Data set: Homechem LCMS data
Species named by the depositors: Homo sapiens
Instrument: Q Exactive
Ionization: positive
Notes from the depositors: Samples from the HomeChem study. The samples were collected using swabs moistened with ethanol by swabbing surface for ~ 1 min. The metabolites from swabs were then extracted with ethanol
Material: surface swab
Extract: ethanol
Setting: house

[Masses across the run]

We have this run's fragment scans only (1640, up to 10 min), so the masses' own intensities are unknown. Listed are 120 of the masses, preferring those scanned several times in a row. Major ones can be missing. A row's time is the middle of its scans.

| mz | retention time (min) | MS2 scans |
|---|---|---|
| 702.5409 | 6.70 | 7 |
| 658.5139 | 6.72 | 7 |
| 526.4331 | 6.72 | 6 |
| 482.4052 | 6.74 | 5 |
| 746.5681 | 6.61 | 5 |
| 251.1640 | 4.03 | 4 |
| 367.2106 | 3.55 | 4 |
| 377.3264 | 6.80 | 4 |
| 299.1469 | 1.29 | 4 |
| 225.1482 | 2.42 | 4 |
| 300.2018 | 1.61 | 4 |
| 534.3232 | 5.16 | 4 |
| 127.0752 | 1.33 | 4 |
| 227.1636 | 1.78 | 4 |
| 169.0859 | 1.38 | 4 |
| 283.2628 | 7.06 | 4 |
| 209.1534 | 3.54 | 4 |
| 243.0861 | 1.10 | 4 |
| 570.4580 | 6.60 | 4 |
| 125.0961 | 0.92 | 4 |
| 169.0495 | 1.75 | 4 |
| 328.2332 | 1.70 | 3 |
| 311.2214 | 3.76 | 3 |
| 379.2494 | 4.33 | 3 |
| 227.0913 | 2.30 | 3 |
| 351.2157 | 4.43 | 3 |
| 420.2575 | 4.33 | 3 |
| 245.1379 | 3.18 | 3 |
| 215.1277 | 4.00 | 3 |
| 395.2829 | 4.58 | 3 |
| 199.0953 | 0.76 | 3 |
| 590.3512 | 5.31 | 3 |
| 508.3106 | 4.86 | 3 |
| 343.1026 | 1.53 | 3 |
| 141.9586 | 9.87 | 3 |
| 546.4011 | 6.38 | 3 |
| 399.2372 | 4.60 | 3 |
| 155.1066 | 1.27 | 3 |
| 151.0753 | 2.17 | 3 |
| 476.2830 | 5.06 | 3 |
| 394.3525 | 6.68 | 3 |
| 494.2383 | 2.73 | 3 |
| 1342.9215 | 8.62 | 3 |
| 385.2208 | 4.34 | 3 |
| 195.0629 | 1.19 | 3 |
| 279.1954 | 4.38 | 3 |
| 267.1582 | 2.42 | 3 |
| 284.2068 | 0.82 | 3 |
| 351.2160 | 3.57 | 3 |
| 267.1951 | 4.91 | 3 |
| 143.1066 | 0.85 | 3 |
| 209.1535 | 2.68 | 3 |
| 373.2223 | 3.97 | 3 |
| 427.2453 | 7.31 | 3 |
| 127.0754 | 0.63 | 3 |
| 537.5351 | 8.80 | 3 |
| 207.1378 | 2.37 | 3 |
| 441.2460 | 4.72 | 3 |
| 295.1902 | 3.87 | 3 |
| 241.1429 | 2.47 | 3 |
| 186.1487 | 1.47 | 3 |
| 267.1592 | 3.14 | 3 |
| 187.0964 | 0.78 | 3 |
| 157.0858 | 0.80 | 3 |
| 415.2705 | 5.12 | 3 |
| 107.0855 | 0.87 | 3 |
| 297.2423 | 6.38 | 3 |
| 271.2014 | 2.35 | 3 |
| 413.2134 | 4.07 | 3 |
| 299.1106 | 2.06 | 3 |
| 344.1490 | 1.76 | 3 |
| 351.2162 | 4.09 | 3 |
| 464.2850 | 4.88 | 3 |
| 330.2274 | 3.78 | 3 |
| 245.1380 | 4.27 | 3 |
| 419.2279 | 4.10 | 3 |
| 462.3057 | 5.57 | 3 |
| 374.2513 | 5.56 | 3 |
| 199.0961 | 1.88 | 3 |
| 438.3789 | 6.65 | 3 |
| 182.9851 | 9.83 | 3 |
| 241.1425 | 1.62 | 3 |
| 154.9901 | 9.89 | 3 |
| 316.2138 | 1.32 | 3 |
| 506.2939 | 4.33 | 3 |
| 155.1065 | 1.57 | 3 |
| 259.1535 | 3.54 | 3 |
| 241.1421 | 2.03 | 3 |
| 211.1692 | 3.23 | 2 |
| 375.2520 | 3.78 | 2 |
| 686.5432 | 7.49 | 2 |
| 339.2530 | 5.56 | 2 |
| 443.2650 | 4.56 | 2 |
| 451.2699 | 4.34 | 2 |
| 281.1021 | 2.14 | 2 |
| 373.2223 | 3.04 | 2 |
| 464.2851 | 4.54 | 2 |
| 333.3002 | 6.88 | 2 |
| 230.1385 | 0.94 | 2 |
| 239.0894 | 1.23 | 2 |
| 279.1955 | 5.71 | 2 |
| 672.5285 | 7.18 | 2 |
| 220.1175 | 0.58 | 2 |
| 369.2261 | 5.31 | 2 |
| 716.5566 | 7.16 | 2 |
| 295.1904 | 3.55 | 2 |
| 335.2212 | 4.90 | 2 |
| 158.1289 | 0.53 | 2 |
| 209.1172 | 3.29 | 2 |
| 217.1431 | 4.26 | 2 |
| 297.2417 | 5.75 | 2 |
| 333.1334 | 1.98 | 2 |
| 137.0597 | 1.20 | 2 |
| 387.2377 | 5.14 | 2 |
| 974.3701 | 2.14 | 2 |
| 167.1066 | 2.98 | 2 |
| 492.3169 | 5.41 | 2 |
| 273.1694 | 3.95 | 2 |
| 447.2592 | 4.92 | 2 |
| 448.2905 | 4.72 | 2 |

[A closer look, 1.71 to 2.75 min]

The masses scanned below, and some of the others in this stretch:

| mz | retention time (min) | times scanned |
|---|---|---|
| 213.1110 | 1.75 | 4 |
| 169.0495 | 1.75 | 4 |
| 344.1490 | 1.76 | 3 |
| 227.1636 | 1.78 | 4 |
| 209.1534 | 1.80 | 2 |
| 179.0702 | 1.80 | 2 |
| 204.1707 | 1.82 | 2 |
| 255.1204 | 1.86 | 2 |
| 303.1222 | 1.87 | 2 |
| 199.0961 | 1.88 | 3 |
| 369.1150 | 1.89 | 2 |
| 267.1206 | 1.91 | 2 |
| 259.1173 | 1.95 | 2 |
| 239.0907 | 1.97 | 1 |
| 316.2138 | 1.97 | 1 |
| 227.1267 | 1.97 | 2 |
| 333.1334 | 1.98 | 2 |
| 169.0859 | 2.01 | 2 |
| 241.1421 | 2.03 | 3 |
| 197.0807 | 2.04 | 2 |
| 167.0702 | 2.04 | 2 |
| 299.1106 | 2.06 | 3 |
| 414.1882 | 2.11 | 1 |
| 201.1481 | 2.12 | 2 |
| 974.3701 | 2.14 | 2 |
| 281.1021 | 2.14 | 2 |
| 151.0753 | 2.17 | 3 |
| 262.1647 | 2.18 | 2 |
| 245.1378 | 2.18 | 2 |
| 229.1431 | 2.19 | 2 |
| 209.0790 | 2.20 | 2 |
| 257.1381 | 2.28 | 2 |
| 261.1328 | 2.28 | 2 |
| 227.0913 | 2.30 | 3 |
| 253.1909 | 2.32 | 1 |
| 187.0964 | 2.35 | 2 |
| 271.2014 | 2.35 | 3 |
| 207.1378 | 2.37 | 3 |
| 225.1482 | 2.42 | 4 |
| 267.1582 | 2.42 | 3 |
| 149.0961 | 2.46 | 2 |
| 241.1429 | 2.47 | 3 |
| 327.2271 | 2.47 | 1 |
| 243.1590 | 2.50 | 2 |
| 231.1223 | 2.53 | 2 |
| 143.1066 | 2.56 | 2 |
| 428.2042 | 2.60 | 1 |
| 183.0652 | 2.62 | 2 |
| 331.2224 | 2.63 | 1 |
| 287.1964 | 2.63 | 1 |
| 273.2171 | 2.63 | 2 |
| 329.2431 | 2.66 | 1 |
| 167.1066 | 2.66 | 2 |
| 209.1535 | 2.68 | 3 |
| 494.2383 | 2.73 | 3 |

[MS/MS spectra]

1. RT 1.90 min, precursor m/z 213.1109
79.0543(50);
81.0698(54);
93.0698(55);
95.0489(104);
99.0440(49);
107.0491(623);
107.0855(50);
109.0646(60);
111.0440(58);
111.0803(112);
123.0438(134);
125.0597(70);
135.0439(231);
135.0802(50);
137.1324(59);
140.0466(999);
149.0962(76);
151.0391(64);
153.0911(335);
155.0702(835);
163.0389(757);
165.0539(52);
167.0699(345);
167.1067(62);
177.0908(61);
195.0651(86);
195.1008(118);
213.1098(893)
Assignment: Mass differences fit H2O to 195.1008, C2H6O to 167.0699. Small ions: 155.0702 C8H11O3+, 149.0962 C10H13O+, 137.1324 C10H17+, 125.0597 C7H9O2+, 123.0438 C7H7O2+, 111.0803 C7H11O+, 111.0440 C6H7O2+, 109.0646 C7H9O+, 107.0491 C7H7O+, 95.0489 C6H7O+, 93.0698 C7H9+, 81.0698 C6H9+, 79.0543 C6H7+.

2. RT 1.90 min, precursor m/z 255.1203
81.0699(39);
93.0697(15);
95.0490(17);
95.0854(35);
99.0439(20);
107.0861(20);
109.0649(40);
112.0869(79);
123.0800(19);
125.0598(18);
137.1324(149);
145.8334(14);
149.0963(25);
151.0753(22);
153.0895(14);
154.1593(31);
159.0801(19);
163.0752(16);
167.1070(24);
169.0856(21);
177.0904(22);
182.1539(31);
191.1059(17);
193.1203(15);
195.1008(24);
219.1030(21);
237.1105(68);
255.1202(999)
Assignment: Likely formula C11H20O5 ([M+Na]+, ion C11H20NaO5+). Estimated probability 0.84.
Peak formulas, by exact mass: 81.0699: C6H9+ | 93.0697: C7H9+ | 95.0490: C6H7O+ | 95.0854: C7H11+ | 99.0439: C5H7O2+ | 107.0861: C8H11+ | 109.0649: C7H9O+ | 123.0800: C8H11O+ | 125.0598: C7H9O2+ | 137.1324: C10H17+ | 149.0963: C10H13O+ | 151.0753: C9H11O2+ | 153.0895: C7H14NaO2+ | 159.0801: C11H11O+ | 163.0752: C10H11O2+ | 167.1070: C10H15O2+ | 169.0856: C9H13O3+ | 177.0904: C11H13O2+ | 193.1203: C10H18NaO2+ | 195.1008: C11H15O3+ | 237.1105: C11H18NaO4+ | 255.1202: C11H20NaO5+ precursor

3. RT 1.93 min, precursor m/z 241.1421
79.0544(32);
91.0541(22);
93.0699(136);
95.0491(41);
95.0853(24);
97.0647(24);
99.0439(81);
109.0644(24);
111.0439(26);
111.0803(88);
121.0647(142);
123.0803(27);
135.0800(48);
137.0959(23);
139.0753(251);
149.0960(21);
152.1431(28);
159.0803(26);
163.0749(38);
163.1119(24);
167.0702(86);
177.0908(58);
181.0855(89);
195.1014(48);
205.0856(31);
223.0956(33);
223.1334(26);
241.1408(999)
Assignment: Small ions: 163.1119 C11H15O+, 149.0960 C10H13O+, 137.0959 C9H13O+, 123.0803 C8H11O+, 121.0647 C8H9O+, 111.0803 C7H11O+, 111.0439 C6H7O2+, 109.0644 C7H9O+, 99.0439 C5H7O2+, 97.0647 C6H9O+, 95.0853 C7H11+, 95.0491 C6H7O+, 93.0699 C7H9+, 91.0541 C7H7+, 79.0544 C6H7+.

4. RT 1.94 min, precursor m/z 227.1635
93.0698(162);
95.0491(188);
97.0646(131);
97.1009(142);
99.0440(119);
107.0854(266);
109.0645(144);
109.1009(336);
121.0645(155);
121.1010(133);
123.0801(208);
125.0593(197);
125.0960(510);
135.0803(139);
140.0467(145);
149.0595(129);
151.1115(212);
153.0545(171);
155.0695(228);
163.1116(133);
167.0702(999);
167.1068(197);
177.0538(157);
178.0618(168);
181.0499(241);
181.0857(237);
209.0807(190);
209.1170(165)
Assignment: Likely formula C13H22O3 ([M+H]+, ion C13H23O3+). Estimated probability 0.94.
Peak formulas, by exact mass: 93.0698: C7H9+ | 95.0491: C6H7O+ | 97.0646: C6H9O+ | 97.1009: C7H13+ | 99.0440: C5H7O2+ | 107.0854: C8H11+ | 109.0645: C7H9O+ | 109.1009: C8H13+ | 121.0645: C8H9O+ | 123.0801: C8H11O+ | 125.0593: C7H9O2+ | 151.1115: C10H15O+ | 155.0695: C8H11O3+ | 163.1116: C11H15O+ | 167.1068: C10H15O2+

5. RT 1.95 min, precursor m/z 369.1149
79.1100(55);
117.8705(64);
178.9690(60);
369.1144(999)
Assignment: The ion is C15H22NaO9+. This scan alone may not settle the call.

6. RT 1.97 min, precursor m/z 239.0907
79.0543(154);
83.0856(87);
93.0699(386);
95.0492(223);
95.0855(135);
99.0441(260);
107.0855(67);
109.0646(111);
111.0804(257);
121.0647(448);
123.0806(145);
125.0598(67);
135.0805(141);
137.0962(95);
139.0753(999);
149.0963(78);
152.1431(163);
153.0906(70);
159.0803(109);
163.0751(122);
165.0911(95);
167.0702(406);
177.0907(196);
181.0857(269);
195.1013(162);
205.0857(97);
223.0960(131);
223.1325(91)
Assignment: Ion formula probably C12H15O5+. Estimated probability 0.82.
Candidates for C12H14O5 [M+H]+, with the chance of each: C=CC(=O)OC1CC2OC1(C)C1C(=O)OCC21: 19% | C=CC(=O)OC1CC2(C)OC1C1COC(=O)C12: 14% | C=CC(=O)OC1CC2(C)OC1C1C(=O)OCC12: 13% | something else: 54%
Peak formulas, by exact mass: 79.0543: C6H7+ | 83.0856: C6H11+ | 93.0699: C7H9+ | 95.0492: C6H7O+ | 95.0855: C7H11+ | 99.0441: C5H7O2+ | 107.0855: C8H11+ | 109.0646: C7H9O+ | 111.0804: C7H11O+ | 121.0647: C8H9O+ | 123.0806: C8H11O+ | 125.0598: C7H9O2+ | 137.0962: C9H13O+ | 139.0753: C8H11O2+ | 149.0963: C10H13O+ | 153.0906: C9H13O2+ | 159.0803: C11H11O+ | 163.0751: C10H11O2+ | 165.0911: C10H13O2+ | 167.0702: C9H11O3+ | 177.0907: C11H13O2+ | 181.0857: C10H13O3+ | 195.1013: C11H15O3+

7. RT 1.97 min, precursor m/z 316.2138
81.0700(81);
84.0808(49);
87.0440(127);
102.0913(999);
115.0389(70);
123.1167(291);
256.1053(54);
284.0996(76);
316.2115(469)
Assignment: Small ions: 123.1167 C9H15+, 115.0389 C5H7O3+, 102.0913 C5H12NO+, 87.0440 C4H7O2+, 81.0700 C6H9+.

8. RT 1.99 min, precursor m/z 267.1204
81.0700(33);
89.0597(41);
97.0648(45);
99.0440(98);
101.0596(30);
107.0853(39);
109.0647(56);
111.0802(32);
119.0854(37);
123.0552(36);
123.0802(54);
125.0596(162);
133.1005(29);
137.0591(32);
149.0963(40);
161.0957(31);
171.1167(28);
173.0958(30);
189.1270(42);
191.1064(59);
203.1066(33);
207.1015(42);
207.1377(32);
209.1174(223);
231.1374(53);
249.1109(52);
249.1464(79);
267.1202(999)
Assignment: Likely formula C12H20O5 ([M+Na]+, ion C12H20NaO5+). Estimated probability 0.84.
Peak formulas, by exact mass: 81.0700: C6H9+ | 89.0597: C4H9O2+ | 97.0648: C6H9O+ | 99.0440: C5H7O2+ | 101.0596: C5H9O2+ | 107.0853: C8H11+ | 109.0647: C7H9O+ | 111.0802: C7H11O+ | 119.0854: C9H11+ | 123.0802: C8H11O+ | 125.0596: C7H9O2+ | 133.1005: C10H13+ | 137.0591: C8H9O2+ | 149.0963: C10H13O+ | 161.0957: C11H13O+ | 173.0958: C12H13O+ | 191.1064: C12H15O2+ | 207.1015: C12H15O3+ | 209.1174: C12H17O3+ | 267.1202: C12H20NaO5+ precursor

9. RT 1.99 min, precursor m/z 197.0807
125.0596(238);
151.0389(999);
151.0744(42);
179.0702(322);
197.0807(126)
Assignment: [M+H]+ of C10H12O4; best candidate, uncertain: beta-Hydroxypropiovanillone, COc1cc(C(=O)CCO)ccc1O. Estimated probability 0.59.
Candidates for C10H12O4 [M+H]+, with the chance of each: beta-Hydroxypropiovanillone, COc1cc(C(=O)CCO)ccc1O: 59% | 3-hydroxy-1-(3-hydroxy-4-methoxyphenyl)propan-1-one, COc1ccc(C(=O)CCO)cc1O: 3% | something else: 38%
Peak formulas, by exact mass: 125.0596: C7H9O2+ | 151.0389: C8H7O3+ | 151.0744: C9H11O2+ | 179.0702: C10H11O3+ | 197.0807: C10H13O4+ precursor

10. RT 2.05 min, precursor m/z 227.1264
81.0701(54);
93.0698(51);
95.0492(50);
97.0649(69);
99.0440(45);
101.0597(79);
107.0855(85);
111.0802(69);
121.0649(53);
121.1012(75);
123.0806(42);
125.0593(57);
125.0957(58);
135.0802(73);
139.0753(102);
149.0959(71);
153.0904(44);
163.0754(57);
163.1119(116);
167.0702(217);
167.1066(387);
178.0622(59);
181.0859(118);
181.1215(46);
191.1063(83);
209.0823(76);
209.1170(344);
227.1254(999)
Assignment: Ion formula probably C10H20NaO4+. The call may need more than this one scan. Estimated probability 0.57.
Peak formulas, by exact mass: 81.0701: C6H9+ | 93.0698: C7H9+ | 95.0492: C6H7O+ | 97.0649: C6H9O+ | 99.0440: C5H7O2+ | 101.0597: C5H9O2+ | 107.0855: C8H11+ | 111.0802: C7H11O+ | 121.0649: C8H9O+ | 123.0806: C8H11O+ | 125.0593: C7H9O2+ | 139.0753: C8H11O2+ | 149.0959: C10H13O+ | 153.0904: C9H13O2+ | 167.1066: C10H15O2+ | 227.1254: C10H20NaO4+ precursor

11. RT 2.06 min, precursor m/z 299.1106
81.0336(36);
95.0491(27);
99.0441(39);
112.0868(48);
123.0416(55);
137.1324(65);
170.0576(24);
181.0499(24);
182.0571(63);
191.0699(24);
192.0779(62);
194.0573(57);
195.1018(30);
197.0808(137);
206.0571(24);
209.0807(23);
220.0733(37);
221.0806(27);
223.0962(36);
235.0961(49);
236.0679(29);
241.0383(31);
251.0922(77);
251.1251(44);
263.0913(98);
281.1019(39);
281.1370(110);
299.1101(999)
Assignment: Small ions: 137.1324 C10H17+, 112.0868 C5H10N3+, 99.0441 C5H7O2+, 95.0491 C6H7O+, 81.0336 C5H5O+.

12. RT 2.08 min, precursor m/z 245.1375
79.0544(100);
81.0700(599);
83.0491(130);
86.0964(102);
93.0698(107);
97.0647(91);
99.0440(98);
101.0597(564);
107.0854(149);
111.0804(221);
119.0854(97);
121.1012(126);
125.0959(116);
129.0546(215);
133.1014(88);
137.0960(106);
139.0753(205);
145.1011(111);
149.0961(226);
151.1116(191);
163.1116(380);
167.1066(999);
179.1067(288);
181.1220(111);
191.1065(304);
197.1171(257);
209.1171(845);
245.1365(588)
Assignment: Mass differences fit 2 H2O to 209.1171, 3 H2O to 191.1065, CH2O2 + H2O to 181.1220. Small ions: 151.1116 C10H15O+, 145.1011 C11H13+, 137.0960 C9H13O+, 133.1014 C10H13+, 129.0546 C6H9O3+, 119.0854 C9H11+, 111.0804 C7H11O+, 107.0854 C8H11+, 101.0597 C5H9O2+, 99.0440 C5H7O2+, 97.0647 C6H9O+, 93.0698 C7H9+, 86.0964 C5H12N+, 83.0491 C5H7O+, 81.0700 C6H9+, 79.0544 C6H7+.

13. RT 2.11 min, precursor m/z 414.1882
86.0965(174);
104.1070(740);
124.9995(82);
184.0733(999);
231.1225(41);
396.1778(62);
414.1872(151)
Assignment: Tentatively the lipid LPC 8:1;O2 (C16H32NO9P, [M+H]+). Estimated probability 0.68.
Peak formulas, by exact mass: 86.0965: C5H12N+ | 104.1070: C5H14NO+ | 124.9995: C2H6O4P+ | 184.0733: C5H15NO4P+ | 231.1225: C11H19O5+ | 396.1778: C16H31NO8P+ | 414.1872: C16H33NO9P+ precursor

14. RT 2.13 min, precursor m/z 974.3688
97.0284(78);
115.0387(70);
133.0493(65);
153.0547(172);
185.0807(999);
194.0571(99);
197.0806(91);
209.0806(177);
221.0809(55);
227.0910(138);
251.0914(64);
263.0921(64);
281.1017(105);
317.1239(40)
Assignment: Ion formula probably C40H64NO26+. Estimated probability 0.67.
Peak formulas, by exact mass: 97.0284: C5H5O2+ | 115.0387: C5H7O3+ | 133.0493: C5H9O4+ | 153.0547: C8H9O3+ | 185.0807: C9H13O4+ | 197.0806: C10H13O4+ | 209.0806: C11H13O4+ | 221.0809: C12H13O4+ | 227.0910: C11H15O5+ | 251.0914: C13H15O5+ | 263.0921: C14H15O5+ | 281.1017: C14H17O6+ | 317.1239: C14H21O8+

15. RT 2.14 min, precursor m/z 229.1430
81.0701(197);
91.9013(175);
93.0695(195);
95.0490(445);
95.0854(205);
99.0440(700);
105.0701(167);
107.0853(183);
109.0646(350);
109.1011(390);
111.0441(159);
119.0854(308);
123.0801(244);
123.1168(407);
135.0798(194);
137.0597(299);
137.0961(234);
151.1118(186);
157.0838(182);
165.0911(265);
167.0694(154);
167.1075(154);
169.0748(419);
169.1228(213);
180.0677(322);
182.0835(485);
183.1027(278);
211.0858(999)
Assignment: Likely formula C12H20O4 ([M+H]+, ion C12H21O4+). Estimated probability 0.91.
Peak formulas, by exact mass: 81.0701: C6H9+ | 93.0695: C7H9+ | 95.0490: C6H7O+ | 95.0854: C7H11+ | 99.0440: C5H7O2+ | 105.0701: C8H9+ | 107.0853: C8H11+ | 109.0646: C7H9O+ | 109.1011: C8H13+ | 111.0441: C6H7O2+ | 119.0854: C9H11+ | 123.0801: C8H11O+ | 123.1168: C9H15+ | 137.0961: C9H13O+ | 151.1118: C10H15O+ | 165.0911: C10H13O2+ | 167.0694: C9H11O3+ | 167.1075: C10H15O2+ | 169.1228: C10H17O2+

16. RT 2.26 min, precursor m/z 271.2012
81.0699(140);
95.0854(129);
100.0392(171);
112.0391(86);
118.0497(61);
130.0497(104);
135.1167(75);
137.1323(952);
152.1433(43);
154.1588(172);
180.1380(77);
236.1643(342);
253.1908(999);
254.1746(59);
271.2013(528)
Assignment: Likely formula C14H26N2O3 ([M+H]+, ion C14H27N2O3+). Estimated probability 0.80.
Peak formulas, by exact mass: 81.0699: C6H9+ | 95.0854: C7H11+ | 100.0392: C4H6NO2+ | 112.0391: C5H6NO2+ | 118.0497: C4H8NO3+ | 130.0497: C5H8NO3+ | 135.1167: C10H15+ | 137.1323: C10H17+ | 152.1433: C10H18N+ | 154.1588: C10H20N+ | 180.1380: C11H18NO+ | 236.1643: C14H22NO2+ | 253.1908: C14H25N2O2+ | 254.1746: C14H24NO3+ | 271.2013: C14H27N2O3+ precursor

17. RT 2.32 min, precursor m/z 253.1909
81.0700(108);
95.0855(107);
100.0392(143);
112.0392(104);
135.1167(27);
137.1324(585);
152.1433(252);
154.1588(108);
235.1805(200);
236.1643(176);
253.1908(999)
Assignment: Comes out with scan 16, and the two masses fit one molecule, C14H26N2O3, as [M+H]+ there and [M+H-H2O]+ here. The ion is then C14H25N2O2+.
Peak formulas, by exact mass: 81.0700: C6H9+ | 95.0855: C7H11+ | 100.0392: C4H6NO2+ | 112.0392: C5H6NO2+ | 135.1167: C10H15+ | 137.1324: C10H17+ | 152.1433: C10H18N+ | 154.1588: C10H20N+ | 235.1805: C14H23N2O+ | 236.1643: C14H22NO2+ | 253.1908: C14H25N2O2+ precursor

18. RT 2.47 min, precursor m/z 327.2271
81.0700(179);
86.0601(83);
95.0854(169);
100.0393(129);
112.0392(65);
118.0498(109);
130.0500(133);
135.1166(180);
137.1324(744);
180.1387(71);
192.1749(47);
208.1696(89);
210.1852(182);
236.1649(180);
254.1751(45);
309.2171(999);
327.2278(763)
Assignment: Likely formula C17H30N2O4 ([M+H]+, ion C17H31N2O4+). Estimated probability 0.74.
Peak formulas, by exact mass: 81.0700: C6H9+ | 86.0601: C4H8NO+ | 95.0854: C7H11+ | 100.0393: C4H6NO2+ | 112.0392: C5H6NO2+ | 118.0498: C4H8NO3+ | 130.0500: C5H8NO3+ | 135.1166: C10H15+ | 137.1324: C10H17+ | 180.1387: C11H18NO+ | 192.1749: C13H22N+ | 208.1696: C13H22NO+ | 210.1852: C13H24NO+ | 236.1649: C14H22NO2+ | 254.1751: C14H24NO3+ | 309.2171: C17H29N2O3+ | 327.2278: C17H31N2O4+ precursor

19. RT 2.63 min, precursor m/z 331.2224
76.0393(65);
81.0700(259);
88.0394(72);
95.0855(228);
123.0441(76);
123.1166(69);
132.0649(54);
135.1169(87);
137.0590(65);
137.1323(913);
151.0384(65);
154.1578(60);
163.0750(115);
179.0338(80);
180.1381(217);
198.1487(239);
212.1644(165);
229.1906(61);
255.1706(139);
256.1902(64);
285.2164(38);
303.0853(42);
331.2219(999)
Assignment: Likely formula C16H30N2O5 ([M+H]+, ion C16H31N2O5+). Estimated probability 0.71.
Peak formulas, by exact mass: 76.0393: C2H6NO2+ | 81.0700: C6H9+ | 88.0394: C3H6NO2+ | 95.0855: C7H11+ | 123.0441: C7H7O2+ | 123.1166: C9H15+ | 132.0649: C5H10NO3+ | 135.1169: C10H15+ | 137.0590: C8H9O2+ | 137.1323: C10H17+ | 151.0384: C8H7O3+ | 163.0750: C10H11O2+ | 179.0338: C9H7O4+ | 180.1381: C11H18NO+ | 198.1487: C11H20NO2+ | 212.1644: C12H22NO2+ | 229.1906: C12H25N2O2+ | 255.1706: C13H23N2O3+ | 256.1902: C14H26NO3+ | 285.2164: C15H29N2O3+ | 331.2219: C16H31N2O5+ precursor

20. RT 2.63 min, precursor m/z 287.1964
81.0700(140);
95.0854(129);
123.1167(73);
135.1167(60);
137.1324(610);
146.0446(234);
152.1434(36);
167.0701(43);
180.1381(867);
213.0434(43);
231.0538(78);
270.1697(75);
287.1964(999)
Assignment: Ion formula probably C14H27N2O4+. Estimated probability 0.79.
Peak formulas, by exact mass: 81.0700: C6H9+ | 95.0854: C7H11+ | 123.1167: C9H15+ | 135.1167: C10H15+ | 137.1324: C10H17+ | 146.0446: C5H8NO4+ | 152.1434: C10H18N+ | 180.1381: C11H18NO+ | 270.1697: C14H24NO4+ | 287.1964: C14H27N2O4+ precursor

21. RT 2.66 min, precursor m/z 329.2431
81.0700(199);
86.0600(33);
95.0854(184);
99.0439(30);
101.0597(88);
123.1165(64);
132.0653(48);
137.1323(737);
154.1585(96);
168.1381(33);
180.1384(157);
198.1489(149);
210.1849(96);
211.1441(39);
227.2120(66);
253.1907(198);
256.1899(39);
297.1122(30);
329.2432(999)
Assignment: Likely formula C17H32N2O4 ([M+H]+, ion C17H33N2O4+). Estimated probability 0.79.
Candidates for C17H32N2O4 [M+H]+, with the chance of each: CC(C)CCOC(=O)NCC1(C)CC(OC(N)=O)CC(C)(C)C1: 10% | CCCOC(=O)NC1CC(C)(C)CC(C)(CNC(=O)OCC)C1: 3% | something else: 87%
Peak formulas, by exact mass: 81.0700: C6H9+ | 86.0600: C4H8NO+ | 95.0854: C7H11+ | 99.0439: C5H7O2+ | 101.0597: C5H9O2+ | 123.1165: C9H15+ | 132.0653: C5H10NO3+ | 137.1323: C10H17+ | 154.1585: C10H20N+ | 168.1381: C10H18NO+ | 180.1384: C11H18NO+ | 198.1489: C11H20NO2+ | 210.1849: C13H24NO+ | 211.1441: C11H19N2O2+ | 227.2120: C13H27N2O+ | 253.1907: C14H25N2O2+ | 256.1899: C14H26NO3+ | 329.2432: C17H33N2O4+ precursor

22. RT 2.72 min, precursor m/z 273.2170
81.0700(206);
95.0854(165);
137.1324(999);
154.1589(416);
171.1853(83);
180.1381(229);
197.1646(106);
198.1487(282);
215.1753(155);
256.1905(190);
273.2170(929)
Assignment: Likely formula C14H28N2O3 ([M+H]+, ion C14H29N2O3+). Estimated probability 0.71.
Peak formulas, by exact mass: 81.0700: C6H9+ | 95.0854: C7H11+ | 137.1324: C10H17+ | 154.1589: C10H20N+ | 171.1853: C10H23N2+ | 180.1381: C11H18NO+ | 197.1646: C11H21N2O+ | 198.1487: C11H20NO2+ | 215.1753: C11H23N2O2+ | 256.1905: C14H26NO3+ | 273.2170: C14H29N2O3+ precursor

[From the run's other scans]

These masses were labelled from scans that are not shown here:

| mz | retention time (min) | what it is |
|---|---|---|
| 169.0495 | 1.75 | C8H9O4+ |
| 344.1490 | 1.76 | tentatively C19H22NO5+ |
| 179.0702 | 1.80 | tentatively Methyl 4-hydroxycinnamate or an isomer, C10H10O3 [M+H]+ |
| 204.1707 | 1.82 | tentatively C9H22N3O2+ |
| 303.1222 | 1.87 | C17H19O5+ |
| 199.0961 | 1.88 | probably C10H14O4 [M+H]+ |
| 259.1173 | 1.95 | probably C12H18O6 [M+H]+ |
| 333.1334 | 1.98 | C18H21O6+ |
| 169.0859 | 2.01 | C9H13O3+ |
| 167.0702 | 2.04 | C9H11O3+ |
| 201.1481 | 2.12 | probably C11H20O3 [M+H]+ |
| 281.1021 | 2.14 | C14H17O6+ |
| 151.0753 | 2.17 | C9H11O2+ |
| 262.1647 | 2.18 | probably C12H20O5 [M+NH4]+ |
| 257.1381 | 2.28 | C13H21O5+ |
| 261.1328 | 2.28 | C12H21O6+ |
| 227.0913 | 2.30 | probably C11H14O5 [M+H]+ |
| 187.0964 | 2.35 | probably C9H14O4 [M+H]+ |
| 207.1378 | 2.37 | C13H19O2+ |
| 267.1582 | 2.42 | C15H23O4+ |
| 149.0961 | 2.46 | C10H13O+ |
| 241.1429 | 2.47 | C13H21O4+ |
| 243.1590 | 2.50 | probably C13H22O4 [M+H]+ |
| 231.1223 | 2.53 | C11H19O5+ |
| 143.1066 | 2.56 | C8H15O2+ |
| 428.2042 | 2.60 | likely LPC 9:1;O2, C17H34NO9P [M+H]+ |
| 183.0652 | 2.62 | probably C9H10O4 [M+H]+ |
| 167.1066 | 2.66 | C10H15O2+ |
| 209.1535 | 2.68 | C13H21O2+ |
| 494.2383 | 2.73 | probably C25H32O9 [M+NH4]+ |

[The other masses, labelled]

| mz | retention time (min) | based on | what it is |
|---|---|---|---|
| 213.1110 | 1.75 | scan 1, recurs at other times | unassigned (perhaps background, or a peak's tail) |
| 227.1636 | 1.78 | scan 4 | probably C13H22O3 [M+H]+ |
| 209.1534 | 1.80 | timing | probably [M+H-H2O]+ of the molecule that gives 227.1636 (C13H22O3) |
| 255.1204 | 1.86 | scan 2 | probably C11H20O5 [M+Na]+ |
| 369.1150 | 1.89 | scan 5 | probably C15H22NaO9+ |
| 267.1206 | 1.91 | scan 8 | probably C12H20O5 [M+Na]+ |
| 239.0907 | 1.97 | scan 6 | tentatively C12H15O5+ |
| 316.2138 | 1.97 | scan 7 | unassigned |
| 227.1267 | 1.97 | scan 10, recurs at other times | tentatively C10H20NaO4+ (perhaps background, or a peak's tail) |
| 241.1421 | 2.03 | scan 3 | unassigned |
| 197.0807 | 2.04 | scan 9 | tentatively beta-Hydroxypropiovanillone, C10H12O4 [M+H]+ |
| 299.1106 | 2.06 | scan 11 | unassigned |
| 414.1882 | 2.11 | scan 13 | tentatively LPC 8:1;O2, C16H32NO9P [M+H]+ |
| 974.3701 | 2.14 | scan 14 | tentatively C40H64NO26+ |
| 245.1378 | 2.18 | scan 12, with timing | probably [M+H]+ of the molecule that gives 262.1647 (C12H20O5) |
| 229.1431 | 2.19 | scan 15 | probably C12H20O4 [M+H]+ |
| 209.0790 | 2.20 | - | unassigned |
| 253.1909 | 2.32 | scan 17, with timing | probably [M+H-H2O]+ of the molecule that gives 271.2014 (C14H26N2O3) |
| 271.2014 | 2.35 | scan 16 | probably C14H26N2O3 [M+H]+ |
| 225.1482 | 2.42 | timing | probably [M+H-H2O]+ of the molecule that gives 243.1590 (C13H22O4) |
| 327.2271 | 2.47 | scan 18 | probably C17H30N2O4 [M+H]+ |
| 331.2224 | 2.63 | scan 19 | probably C16H30N2O5 [M+H]+ |
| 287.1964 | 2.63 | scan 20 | tentatively C14H27N2O4+ |
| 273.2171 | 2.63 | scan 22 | probably C14H28N2O3 [M+H]+ |
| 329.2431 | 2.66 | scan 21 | probably C17H32N2O4 [M+H]+ |

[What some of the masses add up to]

- At 1.78 min, 2 masses probably come from one molecule, C13H22O3: 227.1636 [M+H]+ and 209.1534 [M+H-H2O]+.
- At 2.18 min, 2 masses probably come from one molecule, C12H20O5: 262.1647 [M+NH4]+ and 245.1378 [M+H]+.
- At 2.35 min, 2 masses probably come from one molecule, C14H26N2O3: 271.2014 [M+H]+ and 253.1909 [M+H-H2O]+.
- At 2.50 min, 2 masses probably come from one molecule, C13H22O4: 243.1590 [M+H]+ and 225.1482 [M+H-H2O]+.